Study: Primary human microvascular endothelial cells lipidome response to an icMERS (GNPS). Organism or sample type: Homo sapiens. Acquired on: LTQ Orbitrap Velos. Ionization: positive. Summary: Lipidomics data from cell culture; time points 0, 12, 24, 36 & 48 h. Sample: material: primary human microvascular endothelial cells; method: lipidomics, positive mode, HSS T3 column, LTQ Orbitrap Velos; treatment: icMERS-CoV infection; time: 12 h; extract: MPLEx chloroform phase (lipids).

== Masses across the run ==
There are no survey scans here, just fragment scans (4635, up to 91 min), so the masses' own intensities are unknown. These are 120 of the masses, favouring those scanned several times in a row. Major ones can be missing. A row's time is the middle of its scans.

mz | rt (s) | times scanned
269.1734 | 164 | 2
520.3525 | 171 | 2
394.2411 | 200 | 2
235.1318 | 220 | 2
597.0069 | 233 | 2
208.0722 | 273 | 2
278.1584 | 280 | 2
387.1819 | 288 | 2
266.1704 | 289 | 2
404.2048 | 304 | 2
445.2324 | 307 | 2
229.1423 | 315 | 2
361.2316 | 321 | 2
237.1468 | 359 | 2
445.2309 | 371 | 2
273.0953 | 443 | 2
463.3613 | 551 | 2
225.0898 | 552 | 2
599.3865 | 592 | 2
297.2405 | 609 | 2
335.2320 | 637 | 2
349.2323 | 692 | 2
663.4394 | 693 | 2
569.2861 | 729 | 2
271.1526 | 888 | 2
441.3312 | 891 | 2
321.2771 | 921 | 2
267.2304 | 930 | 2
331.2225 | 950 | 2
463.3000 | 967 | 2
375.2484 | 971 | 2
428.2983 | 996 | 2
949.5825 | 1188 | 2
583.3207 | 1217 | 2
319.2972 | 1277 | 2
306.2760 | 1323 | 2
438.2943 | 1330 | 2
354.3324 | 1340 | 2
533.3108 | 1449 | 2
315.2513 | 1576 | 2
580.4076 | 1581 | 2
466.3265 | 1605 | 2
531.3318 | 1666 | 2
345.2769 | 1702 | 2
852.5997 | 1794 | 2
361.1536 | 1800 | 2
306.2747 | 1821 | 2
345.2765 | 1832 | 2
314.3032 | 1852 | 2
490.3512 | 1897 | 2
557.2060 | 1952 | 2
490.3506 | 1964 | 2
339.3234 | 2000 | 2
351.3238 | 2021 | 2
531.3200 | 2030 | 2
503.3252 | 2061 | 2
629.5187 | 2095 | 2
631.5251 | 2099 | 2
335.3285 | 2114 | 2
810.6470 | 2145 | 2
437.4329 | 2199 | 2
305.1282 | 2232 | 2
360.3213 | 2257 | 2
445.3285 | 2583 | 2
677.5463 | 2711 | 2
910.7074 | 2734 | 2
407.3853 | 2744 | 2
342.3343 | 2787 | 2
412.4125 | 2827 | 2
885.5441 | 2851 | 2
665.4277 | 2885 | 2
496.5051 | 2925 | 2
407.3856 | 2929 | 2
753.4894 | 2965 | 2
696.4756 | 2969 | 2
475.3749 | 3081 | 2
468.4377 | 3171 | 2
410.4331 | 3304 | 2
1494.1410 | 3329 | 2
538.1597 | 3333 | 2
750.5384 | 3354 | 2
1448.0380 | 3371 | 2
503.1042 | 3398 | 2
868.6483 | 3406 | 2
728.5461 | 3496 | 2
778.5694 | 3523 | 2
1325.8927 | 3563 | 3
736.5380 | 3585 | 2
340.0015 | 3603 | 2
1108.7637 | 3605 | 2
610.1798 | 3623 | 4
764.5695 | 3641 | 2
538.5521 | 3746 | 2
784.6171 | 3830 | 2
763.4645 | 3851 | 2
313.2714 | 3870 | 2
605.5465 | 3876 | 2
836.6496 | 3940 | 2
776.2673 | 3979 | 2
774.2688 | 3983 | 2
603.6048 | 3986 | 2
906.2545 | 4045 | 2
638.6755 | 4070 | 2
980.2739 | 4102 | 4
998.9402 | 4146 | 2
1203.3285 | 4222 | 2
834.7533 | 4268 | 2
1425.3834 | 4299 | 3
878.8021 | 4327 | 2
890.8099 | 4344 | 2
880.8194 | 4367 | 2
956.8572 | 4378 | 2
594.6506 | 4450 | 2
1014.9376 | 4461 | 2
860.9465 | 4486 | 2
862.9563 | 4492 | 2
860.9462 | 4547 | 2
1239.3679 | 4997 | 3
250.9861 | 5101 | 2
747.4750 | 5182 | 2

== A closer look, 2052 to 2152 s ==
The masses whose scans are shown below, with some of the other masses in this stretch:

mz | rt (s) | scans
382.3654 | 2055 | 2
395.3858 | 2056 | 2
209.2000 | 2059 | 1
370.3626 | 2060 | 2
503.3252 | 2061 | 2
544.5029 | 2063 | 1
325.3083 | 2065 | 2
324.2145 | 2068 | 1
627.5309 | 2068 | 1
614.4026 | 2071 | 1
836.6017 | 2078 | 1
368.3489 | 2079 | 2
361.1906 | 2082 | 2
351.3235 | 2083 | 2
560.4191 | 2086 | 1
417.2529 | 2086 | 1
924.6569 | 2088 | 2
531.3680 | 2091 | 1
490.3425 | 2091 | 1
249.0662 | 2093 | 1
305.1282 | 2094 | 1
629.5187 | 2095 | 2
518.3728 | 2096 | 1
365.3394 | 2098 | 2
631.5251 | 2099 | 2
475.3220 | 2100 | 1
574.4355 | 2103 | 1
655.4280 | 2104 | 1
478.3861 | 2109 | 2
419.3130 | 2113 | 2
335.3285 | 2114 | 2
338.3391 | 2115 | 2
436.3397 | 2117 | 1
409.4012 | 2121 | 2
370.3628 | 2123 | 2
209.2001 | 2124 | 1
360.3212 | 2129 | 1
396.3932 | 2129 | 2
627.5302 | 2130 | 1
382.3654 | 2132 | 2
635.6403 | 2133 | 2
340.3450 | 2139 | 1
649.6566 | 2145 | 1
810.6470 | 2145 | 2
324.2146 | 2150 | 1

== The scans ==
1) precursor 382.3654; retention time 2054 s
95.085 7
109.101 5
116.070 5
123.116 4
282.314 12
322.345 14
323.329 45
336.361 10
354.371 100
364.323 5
Ion C24H48NO2+, likely [M+H]+ of C24H47NO2; structure open. Confidence 0.76.
Fragment ions: 354.371 = C23H48NO+ (loss of CO); 336.361 = C23H46N+ (loss of CH2O2); 323.329 = C22H43O+ (loss of C2H5NO); 322.345 = C22H44N+ (loss of C2H4O2); 282.314 = C19H40N+ (loss of C5H8O2); 116.070 = C5H10NO2+; 109.101 = C8H13+; 95.085 = C7H11+

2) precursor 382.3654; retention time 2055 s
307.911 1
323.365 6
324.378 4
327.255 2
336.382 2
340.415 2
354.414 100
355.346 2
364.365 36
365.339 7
The ion is C24H48NO2+. This scan alone may not settle the call. Some main peaks are unassigned, so the spectrum may be mixed.

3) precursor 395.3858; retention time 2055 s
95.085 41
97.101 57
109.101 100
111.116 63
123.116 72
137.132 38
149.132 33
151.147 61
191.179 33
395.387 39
Ion C26H51O2+, likely [M+H]+ of C26H50O2; structure open. Confidence 0.81.
Fragment ions: 395.387 = C26H51O2+ precursor; 191.179 = C14H23+; 151.147 = C11H19+; 149.132 = C11H17+; 137.132 = C10H17+; 123.116 = C9H15+; 111.116 = C8H15+; 109.101 = C8H13+; 97.101 = C7H13+; 95.085 = C7H11+

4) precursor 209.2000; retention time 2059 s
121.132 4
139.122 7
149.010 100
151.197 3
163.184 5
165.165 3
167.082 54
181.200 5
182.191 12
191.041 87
The ion is C13H25N2+. This scan alone may not settle the call. Some main peaks are unassigned, so the spectrum may be mixed.

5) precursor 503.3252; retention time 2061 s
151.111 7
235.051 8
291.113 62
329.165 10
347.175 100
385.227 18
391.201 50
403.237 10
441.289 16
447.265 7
Ion C30H48O4P+, likely [M+H]+ of C30H47O4P; structure open. Confidence 0.93.
Candidates for C30H47O4P [M+H]+, with the chance of each: bis(2,4-ditert-butylphenyl) 2-hydroxyethyl phosphite, CC(C)(C)c1ccc(OP(OCCO)Oc2ccc(C(C)(C)C)cc2C(C)(C)C)c(C(C)(C)C)c1 0.42; not listed 0.58
Fragment ions: 447.265 = C26H40O4P+ (loss of C4H8); 403.237 = C24H36O3P+ (loss of C6H12O); 391.201 = C22H32O4P+ (loss of C8H16); 347.175 = C20H28O3P+ (loss of C10H20O); 291.113 = C16H20O3P+; 235.051 = C12H12O3P+; 151.111 = C10H15O+

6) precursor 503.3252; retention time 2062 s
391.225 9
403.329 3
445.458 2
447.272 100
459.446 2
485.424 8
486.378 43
The ion is C30H48O4P+. This scan alone may not settle the call. Some main peaks are unassigned, so the spectrum may be mixed.

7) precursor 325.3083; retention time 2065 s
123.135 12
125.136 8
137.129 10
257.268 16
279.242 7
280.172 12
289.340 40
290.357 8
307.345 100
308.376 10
The ion is C21H41O2+. This scan alone may not settle the call.

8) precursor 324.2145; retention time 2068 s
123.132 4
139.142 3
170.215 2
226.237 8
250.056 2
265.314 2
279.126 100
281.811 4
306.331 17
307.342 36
Best ion formula, uncertain: C18H30NO4+.

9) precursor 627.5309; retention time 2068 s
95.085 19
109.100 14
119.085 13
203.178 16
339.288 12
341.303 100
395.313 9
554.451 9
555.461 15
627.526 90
Candidate ion formulas, none certain: C41H71O4+, score 0.73. Top candidate: [M+H]+ of C41H70O4. If C41H71O4+: assigned ions: 395.313 C24H43O4+, 341.303 C21H41O3+, 339.288 C21H39O3+, 203.178 C15H23+, 119.085 C9H11+, 109.100 C8H13+, 95.085 C7H11+.

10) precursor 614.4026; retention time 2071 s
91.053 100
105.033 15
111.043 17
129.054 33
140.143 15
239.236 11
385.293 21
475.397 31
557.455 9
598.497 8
Ion C36H56NO7+, likely [M+NH4]+ of C36H52O7; structure open. Confidence 0.83.
Candidates for C36H52O7 [M+NH4]+, with the chance of each: CCCCCCCCCCCCCCCC(=O)OCC(O)C1OC(c2ccccc2)OC2COC(c3ccccc3)OC21 0.18; CC(C)CCCCCCCCCCCCC(=O)OCC(O)C1OC(c2ccccc2)OC2COC(c3ccccc3)OC21 0.10; not listed 0.72
Fragment ions: 385.293 = C22H41O5+; 239.236 = C16H31O+; 129.054 = C6H9O3+; 111.043 = C6H7O2+; 105.033 = C7H5O+; 91.053 = C7H7+

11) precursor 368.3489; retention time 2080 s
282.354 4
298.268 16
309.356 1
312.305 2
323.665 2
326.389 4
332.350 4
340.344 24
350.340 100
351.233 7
Neutral losses: H2O to 350.340. Candidate ion formulas, none certain: C23H46NO2+, score 0.55. Top candidate: [M+H]+ of C23H45NO2.

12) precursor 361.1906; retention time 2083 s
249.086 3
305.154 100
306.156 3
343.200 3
Best ion formula, uncertain: C21H30O3P+. This scan alone may not settle the call. Some main peaks are unassigned, so the spectrum may be mixed.

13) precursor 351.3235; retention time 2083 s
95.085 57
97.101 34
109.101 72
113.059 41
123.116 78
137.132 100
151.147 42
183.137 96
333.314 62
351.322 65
The ion is C23H43O2+. Confidence 0.98.
Fragment ions: 351.322 = C23H43O2+ precursor; 333.314 = C23H41O+ (loss of H2O); 183.137 = C11H19O2+ (loss of C12H24); 151.147 = C11H19+; 137.132 = C10H17+; 123.116 = C9H15+; 113.059 = C6H9O2+; 109.101 = C8H13+; 97.101 = C7H13+; 95.085 = C7H11+

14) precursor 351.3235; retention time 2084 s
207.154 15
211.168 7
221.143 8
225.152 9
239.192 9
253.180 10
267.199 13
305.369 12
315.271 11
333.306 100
The ion is C23H43O2+. This scan alone may not settle the call. Some main peaks are unassigned, so the spectrum may be mixed.

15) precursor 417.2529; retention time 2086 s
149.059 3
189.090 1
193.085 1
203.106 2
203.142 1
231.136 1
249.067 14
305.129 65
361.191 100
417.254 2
Neutral losses: C4H8 to 361.191. Candidate ion formulas, none certain: C25H38O3P+, score 0.28; C26H38ClO2+, score 0.09.

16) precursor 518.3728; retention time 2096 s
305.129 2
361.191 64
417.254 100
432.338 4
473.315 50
Neutral losses: C2H7N to 473.315. Candidate ion formulas, none certain: C31H53NO3P+, score 0.25.

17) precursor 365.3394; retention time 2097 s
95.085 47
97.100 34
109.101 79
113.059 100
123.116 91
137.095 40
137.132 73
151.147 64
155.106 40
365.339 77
The ion is C24H45O2+. Confidence 0.96.
Fragment ions: 365.339 = C24H45O2+ precursor; 155.106 = C9H15O2+; 151.147 = C11H19+; 137.132 = C10H17+; 137.095 = C9H13O+; 123.116 = C9H15+; 113.059 = C6H9O2+; 109.101 = C8H13+; 97.100 = C7H13+; 95.085 = C7H11+

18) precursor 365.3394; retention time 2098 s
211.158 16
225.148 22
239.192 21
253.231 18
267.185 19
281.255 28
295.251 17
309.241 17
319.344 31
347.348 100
The ion is C24H45O2+. This scan alone may not settle the call. Some main peaks are unassigned, so the spectrum may be mixed.

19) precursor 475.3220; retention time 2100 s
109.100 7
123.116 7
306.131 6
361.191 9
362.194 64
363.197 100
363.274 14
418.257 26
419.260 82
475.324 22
Neutral losses: C4H8 to 419.260. Low-mass fragments fit 123.116 C9H15+, 109.100 C8H13+.

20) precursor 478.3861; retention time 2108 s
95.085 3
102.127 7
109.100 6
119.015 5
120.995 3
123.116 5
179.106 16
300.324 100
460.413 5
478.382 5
Best ion formula, uncertain: C29H52NO4+. Confidence 0.68.
Fragment ions: 478.382 = C29H52NO4+ precursor; 300.324 = C19H42NO+ (loss of C10H10O3); 179.106 = C11H15O2+; 123.116 = C9H15+; 109.100 = C8H13+; 102.127 = C6H16N+

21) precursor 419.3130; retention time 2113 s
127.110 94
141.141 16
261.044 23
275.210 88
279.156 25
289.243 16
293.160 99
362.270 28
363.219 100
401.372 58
Best ion formula, uncertain: C26H43O4+. This scan alone may not settle the call. Some main peaks are unassigned, so the spectrum may be mixed.

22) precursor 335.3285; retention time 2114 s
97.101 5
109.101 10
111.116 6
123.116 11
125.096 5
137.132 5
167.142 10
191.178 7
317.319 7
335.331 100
The ion is C23H43O+. Confidence 1.00.
Fragment ions: 335.331 = C23H43O+ precursor; 317.319 = C23H41+ (loss of H2O); 191.178 = C14H23+ (loss of C9H20O); 167.142 = C11H19O+ (loss of C12H24); 137.132 = C10H17+ (loss of C13H26O); 125.096 = C8H13O+; 123.116 = C9H15+; 111.116 = C8H15+; 109.101 = C8H13+; 97.101 = C7H13+

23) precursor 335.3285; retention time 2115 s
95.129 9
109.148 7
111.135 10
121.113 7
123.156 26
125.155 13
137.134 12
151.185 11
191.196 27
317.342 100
The ion is C23H43O+. This scan alone may not settle the call. Some main peaks are unassigned, so the spectrum may be mixed.

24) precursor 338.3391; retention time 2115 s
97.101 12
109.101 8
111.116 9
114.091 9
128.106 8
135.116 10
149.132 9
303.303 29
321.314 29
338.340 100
Lipid FA 22:1 amide (C22H43NO, [M+H]+), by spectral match. The chain is known only by its carbons and double bonds.
Fragment ions: 338.340 = C22H44NO+ precursor; 321.314 = C22H41O+ (loss of NH3); 303.303 = C22H39+ (loss of H2O + NH3); 149.132 = C11H17+; 135.116 = C10H15+; 128.106 = C7H14NO+; 114.091 = C6H12NO+; 111.116 = C8H15+; 109.101 = C8H13+; 97.101 = C7H13+

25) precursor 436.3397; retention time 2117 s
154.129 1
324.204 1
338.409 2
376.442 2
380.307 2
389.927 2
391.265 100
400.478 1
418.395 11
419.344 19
The ion is C26H46NO4+. This scan alone may not settle the call. Some main peaks are unassigned, so the spectrum may be mixed.

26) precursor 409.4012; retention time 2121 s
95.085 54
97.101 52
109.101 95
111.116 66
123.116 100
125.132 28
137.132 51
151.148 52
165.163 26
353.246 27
Ion C27H53O2+, likely [M+H]+ of C27H52O2; structure open. Confidence 0.94.
Fragment ions: 165.163 = C12H21+; 151.148 = C11H19+; 137.132 = C10H17+; 125.132 = C9H17+; 123.116 = C9H15+; 111.116 = C8H15+; 109.101 = C8H13+; 97.101 = C7H13+; 95.085 = C7H11+

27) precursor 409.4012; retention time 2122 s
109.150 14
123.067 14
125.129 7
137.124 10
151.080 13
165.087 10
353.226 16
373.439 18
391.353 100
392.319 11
The ion is C27H53O2+. This scan alone may not settle the call. Some main peaks are unassigned, so the spectrum may be mixed.

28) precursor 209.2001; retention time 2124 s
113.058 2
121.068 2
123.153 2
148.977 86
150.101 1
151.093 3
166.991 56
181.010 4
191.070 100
The ion is C13H25N2+. This scan alone may not settle the call. Some main peaks are unassigned, so the spectrum may be mixed.

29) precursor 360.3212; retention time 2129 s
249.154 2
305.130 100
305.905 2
The ion is C22H43NNaO+. Another ion of the same compound would help confirm this. Some main peaks are unassigned, so the spectrum may be mixed.

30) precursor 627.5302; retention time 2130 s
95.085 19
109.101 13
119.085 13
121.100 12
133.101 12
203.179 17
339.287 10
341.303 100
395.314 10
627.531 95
Ion C41H71O4+, likely [M+H-H2O]+ of C41H72O5; structure open. Confidence 0.95.
Fragment ions: 627.531 = C41H71O4+ precursor; 395.314 = C24H43O4+; 341.303 = C21H41O3+; 339.287 = C21H39O3+; 203.179 = C15H23+; 133.101 = C10H13+; 121.100 = C9H13+; 119.085 = C9H11+; 109.101 = C8H13+; 95.085 = C7H11+

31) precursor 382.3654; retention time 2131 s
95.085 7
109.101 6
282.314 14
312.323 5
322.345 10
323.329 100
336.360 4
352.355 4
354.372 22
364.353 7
Ion C24H48NO2+, likely [M+H]+ of C24H47NO2; structure open. Confidence 0.70.
Fragment ions: 354.372 = C23H48NO+ (loss of CO); 352.355 = C23H46NO+ (loss of CH2O); 336.360 = C23H46N+ (loss of CH2O2); 323.329 = C22H43O+ (loss of C2H5NO); 322.345 = C22H44N+ (loss of C2H4O2); 312.323 = C20H42NO+ (loss of C4H6O); 282.314 = C19H40N+ (loss of C5H8O2); 109.101 = C8H13+; 95.085 = C7H11+

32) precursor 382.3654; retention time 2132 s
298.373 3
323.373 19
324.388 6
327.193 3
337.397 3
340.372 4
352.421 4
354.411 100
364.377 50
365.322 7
The ion is C24H48NO2+. This scan alone may not settle the call. Some main peaks are unassigned, so the spectrum may be mixed.

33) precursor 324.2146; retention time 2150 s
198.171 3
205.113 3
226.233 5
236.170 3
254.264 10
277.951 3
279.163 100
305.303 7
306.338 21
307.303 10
Best ion formula, uncertain: C18H30NO4+. This scan alone may not settle the call.

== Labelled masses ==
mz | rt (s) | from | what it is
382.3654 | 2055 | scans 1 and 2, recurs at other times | probably C24H47NO2 [M+H]+ (perhaps background, or a peak's tail)
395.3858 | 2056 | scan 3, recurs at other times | probably C26H50O2 [M+H]+ (perhaps background, or a peak's tail)
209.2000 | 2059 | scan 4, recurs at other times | probably C13H25N2+ (the spectrum may be mixed) (perhaps background, or a peak's tail)
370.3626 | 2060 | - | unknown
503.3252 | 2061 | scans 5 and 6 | probably C30H47O4P [M+H]+
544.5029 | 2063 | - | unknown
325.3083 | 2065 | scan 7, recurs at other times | probably C21H41O2+ (perhaps background, or a peak's tail)
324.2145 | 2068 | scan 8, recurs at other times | tentatively C18H30NO4+ (perhaps background, or a peak's tail)
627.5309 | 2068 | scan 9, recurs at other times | unknown (perhaps background, or a peak's tail)
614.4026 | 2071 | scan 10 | probably C36H52O7 [M+NH4]+
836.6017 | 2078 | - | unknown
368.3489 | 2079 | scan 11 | unknown
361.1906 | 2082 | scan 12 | tentatively C21H30O3P+ (the spectrum may be mixed)
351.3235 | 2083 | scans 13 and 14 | C23H43O2+
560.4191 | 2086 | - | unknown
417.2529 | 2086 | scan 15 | unknown
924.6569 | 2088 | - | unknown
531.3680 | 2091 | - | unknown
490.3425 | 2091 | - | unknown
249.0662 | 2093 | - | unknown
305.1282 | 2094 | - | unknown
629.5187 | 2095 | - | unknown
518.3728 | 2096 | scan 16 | unknown
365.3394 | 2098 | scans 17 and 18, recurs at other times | C24H45O2+ (perhaps background, or a peak's tail)
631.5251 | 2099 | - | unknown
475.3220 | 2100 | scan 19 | unknown
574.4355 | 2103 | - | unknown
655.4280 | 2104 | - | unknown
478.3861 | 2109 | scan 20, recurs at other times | tentatively C29H52NO4+ (perhaps background, or a peak's tail)
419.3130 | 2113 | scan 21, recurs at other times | tentatively C26H43O4+ (the spectrum may be mixed) (perhaps background, or a peak's tail)
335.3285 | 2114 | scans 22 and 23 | C23H43O+
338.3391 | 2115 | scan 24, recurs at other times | putatively FA 22:1 amide, C22H43NO [M+H]+, usually a lab contaminant (perhaps background, or a peak's tail)
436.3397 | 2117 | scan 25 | probably C26H46NO4+ (the spectrum may be mixed)
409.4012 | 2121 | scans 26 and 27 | probably C27H52O2 [M+H]+
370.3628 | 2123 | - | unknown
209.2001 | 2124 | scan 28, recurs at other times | probably C13H25N2+ (the spectrum may be mixed) (perhaps background, or a peak's tail)
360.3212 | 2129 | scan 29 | probably C22H43NNaO+ (the spectrum may be mixed)
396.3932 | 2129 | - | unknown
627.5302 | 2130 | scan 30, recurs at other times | probably C41H72O5 [M+H-H2O]+ (perhaps background, or a peak's tail)
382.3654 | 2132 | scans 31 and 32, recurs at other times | probably C24H47NO2 [M+H]+ (perhaps background, or a peak's tail)
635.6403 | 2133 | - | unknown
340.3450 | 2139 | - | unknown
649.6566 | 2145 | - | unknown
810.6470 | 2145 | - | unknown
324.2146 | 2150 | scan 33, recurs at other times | tentatively C18H30NO4+ (perhaps background, or a peak's tail)